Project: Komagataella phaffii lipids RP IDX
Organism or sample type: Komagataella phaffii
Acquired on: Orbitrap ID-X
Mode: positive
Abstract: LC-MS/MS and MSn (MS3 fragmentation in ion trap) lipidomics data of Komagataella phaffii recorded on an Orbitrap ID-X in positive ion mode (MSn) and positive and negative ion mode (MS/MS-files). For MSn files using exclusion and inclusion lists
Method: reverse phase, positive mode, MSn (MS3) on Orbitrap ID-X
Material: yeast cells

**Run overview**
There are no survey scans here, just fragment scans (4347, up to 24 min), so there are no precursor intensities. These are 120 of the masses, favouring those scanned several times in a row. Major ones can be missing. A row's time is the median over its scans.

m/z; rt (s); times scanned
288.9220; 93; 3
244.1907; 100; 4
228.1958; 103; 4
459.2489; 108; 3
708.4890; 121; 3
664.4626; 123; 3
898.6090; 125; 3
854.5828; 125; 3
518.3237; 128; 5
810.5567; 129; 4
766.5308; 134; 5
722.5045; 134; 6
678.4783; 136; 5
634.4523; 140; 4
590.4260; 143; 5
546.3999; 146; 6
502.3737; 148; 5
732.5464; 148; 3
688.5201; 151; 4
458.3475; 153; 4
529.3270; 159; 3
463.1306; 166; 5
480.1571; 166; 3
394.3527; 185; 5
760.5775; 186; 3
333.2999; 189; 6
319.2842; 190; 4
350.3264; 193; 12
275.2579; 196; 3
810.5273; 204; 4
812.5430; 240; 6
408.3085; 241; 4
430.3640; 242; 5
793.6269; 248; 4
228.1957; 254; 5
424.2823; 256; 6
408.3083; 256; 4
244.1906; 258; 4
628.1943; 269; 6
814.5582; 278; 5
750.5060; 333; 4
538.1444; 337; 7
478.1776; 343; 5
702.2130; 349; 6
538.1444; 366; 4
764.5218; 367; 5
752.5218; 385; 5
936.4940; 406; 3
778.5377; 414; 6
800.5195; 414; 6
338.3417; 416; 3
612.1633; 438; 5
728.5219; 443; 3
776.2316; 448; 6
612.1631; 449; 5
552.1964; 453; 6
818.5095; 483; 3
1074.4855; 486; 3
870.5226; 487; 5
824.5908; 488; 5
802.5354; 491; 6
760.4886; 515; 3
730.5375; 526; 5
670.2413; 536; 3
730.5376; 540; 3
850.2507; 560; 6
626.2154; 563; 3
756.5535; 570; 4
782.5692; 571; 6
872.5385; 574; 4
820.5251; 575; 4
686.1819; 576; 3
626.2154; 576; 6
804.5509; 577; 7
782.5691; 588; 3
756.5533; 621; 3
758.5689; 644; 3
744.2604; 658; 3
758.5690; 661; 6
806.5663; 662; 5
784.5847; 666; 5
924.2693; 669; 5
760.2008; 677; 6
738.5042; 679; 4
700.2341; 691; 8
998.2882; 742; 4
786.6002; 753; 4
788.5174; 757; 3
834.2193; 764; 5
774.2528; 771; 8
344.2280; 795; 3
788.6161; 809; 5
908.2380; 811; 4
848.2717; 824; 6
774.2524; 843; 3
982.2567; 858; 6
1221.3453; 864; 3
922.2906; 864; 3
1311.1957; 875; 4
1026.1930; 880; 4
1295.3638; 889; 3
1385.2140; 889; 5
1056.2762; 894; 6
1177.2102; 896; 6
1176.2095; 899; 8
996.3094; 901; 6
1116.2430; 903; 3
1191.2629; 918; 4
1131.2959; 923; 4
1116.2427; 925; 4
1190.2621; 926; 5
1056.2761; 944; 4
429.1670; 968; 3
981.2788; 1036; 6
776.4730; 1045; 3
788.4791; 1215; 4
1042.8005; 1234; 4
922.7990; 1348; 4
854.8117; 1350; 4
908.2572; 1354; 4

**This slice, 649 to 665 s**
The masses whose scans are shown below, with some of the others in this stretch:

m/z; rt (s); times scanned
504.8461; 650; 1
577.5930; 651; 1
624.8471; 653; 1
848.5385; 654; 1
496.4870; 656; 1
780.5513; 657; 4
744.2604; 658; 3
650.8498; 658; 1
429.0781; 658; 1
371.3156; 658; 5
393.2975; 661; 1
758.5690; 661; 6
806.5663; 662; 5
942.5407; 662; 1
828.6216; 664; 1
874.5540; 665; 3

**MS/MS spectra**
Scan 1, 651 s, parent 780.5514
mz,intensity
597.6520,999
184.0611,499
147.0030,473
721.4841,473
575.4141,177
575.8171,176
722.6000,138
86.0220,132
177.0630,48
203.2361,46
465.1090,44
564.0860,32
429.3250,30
Best ion formula, uncertain: C44H79NO8P+. A better scan would help confirm this.

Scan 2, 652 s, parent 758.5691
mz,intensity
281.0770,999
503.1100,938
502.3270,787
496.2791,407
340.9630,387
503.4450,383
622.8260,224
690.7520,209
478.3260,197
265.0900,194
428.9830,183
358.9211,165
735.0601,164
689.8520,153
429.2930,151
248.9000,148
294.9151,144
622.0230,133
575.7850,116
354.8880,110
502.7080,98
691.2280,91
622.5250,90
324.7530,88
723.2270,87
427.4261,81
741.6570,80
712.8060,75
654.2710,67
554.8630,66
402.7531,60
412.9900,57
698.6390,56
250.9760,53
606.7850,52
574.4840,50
Best ion formula, uncertain: C42H81NO8P+. Much of the strong signal is not assigned to this ion.

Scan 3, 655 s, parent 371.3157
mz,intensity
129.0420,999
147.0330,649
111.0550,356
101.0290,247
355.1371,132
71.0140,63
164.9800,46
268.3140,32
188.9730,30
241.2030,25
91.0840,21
The ion is C22H43O4+. A better scan would help confirm this. Much of the strong signal is not assigned to this ion.

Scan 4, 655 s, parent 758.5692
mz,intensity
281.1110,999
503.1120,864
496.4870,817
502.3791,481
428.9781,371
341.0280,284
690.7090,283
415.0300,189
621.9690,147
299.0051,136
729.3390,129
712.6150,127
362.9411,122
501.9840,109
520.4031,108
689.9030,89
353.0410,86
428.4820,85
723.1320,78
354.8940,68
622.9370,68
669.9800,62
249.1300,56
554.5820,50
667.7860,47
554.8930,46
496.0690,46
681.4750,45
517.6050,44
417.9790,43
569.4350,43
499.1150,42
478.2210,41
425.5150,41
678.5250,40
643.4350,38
Best ion formula, uncertain: C42H81NO8P+.

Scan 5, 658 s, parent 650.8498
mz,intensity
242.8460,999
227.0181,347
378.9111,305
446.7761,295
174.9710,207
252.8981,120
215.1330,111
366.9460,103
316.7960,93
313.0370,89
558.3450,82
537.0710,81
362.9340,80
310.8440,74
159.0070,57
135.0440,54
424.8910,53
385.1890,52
Likely inorganic or metal-containing ion. Confidence 0.65.

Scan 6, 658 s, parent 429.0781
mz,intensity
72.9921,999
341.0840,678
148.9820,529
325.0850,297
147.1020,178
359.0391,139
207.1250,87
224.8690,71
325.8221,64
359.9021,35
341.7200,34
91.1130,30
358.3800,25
By mass alone: 72.9921 C2HO3+. Ranked ion formulas (unconfirmed): C20H18ClN4O3S+, score 0.12.

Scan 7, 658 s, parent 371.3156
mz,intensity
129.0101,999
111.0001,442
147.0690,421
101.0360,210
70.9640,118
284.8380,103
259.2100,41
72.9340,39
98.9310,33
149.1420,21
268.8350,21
The ion is C22H43O4+. A better scan would help confirm this. Much of the strong signal is not assigned to this ion.

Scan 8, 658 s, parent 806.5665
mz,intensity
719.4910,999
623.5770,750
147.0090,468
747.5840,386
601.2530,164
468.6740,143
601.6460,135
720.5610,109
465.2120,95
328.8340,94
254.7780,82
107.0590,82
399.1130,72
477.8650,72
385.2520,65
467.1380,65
Best ion formula, uncertain: C44H82NNaO8P+. This ion alone may not settle the call.

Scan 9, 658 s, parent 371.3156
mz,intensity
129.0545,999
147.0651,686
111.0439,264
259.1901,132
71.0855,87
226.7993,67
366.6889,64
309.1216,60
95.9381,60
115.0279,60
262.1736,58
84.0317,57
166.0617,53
Tentative: Di(2-ethylhexyl) adipate (C22H42O4, [M+H]+), CCCCC(CC)COC(=O)CCCCC(=O)OCC(CC)CCCC, or a close isomer. Class: Fatty Acyls.
Peak formulas, by exact mass: 71.0855 C5H11+; 111.0439 C6H7O2+; 129.0545 C6H9O3+; 147.0651 C6H11O4+; 259.1901 C14H27O4+

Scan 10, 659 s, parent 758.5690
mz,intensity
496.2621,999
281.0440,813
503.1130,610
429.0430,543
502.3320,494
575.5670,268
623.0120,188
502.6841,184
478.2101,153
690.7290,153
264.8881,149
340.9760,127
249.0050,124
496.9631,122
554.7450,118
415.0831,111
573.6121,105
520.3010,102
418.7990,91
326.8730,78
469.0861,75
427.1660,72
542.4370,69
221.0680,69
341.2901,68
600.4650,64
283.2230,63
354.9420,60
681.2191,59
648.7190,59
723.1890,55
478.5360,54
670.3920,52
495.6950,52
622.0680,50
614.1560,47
Best ion formula, uncertain: C42H81NO8P+. Much of the strong signal is not assigned to this ion.

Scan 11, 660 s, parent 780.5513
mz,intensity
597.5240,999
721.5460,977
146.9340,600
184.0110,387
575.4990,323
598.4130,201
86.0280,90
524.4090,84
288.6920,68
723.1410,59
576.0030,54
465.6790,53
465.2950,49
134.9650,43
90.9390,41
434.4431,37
The ion is C42H80NNaO8P+. A better scan would help confirm this.

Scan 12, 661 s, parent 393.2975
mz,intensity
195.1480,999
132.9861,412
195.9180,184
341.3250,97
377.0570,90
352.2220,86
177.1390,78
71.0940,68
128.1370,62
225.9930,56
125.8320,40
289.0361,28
The ion is C22H42NaO4+. This ion alone may not settle the call. Much of the strong signal is not assigned to this ion.

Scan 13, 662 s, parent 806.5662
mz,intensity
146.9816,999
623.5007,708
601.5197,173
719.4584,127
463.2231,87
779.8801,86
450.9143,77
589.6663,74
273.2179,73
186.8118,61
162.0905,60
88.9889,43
Tentatively the lipid PC 36:3 (C44H82NO8P, [M+Na]+). Confidence 0.65.
Peak formulas, by exact mass: 146.9816 C2H5NaO4P+; 162.0905 C10H12NO+; 273.2179 C17H30NaO+; 601.5197 C39H69O4+

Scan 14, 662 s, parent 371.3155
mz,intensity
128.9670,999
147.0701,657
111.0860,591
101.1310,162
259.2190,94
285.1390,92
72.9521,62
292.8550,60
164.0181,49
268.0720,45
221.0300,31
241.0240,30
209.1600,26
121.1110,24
The ion is C22H43O4+. A better scan would help confirm this. Much of the strong signal is not assigned to this ion.

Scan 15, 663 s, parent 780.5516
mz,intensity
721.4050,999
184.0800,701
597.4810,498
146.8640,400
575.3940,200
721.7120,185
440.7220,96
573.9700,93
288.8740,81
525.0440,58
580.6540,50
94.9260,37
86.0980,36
The ion is C42H80NNaO8P+. A better scan would help confirm this.

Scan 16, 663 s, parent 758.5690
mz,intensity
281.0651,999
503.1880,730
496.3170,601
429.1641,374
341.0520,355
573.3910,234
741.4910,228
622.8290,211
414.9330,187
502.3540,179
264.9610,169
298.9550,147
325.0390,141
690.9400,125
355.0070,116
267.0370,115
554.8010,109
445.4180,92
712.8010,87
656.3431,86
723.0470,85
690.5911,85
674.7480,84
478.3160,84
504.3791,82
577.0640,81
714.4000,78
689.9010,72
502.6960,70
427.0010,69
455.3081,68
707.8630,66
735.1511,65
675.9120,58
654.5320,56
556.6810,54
Best ion formula, uncertain: C42H81NO8P+.

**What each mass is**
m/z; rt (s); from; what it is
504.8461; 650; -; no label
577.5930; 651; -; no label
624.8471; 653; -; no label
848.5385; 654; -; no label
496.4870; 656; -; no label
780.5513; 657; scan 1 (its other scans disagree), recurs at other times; tentatively C44H79NO8P+ (perhaps background, or a peak's tail)
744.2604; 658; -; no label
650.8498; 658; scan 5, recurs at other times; probably an inorganic or metal-containing ion (perhaps background, or a peak's tail)
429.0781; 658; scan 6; no label
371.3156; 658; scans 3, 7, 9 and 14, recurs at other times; tentatively Di(2-ethylhexyl) adipate or an isomer, C22H42O4 [M+H]+, usually a lab contaminant (perhaps background, or a peak's tail)
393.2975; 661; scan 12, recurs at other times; probably C22H42NaO4+ (the spectrum may be mixed) (perhaps background, or a peak's tail)
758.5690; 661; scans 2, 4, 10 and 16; tentatively C42H81NO8P+ (the spectrum may be mixed)
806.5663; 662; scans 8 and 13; tentatively PC 36:3, C44H82NO8P [M+Na]+
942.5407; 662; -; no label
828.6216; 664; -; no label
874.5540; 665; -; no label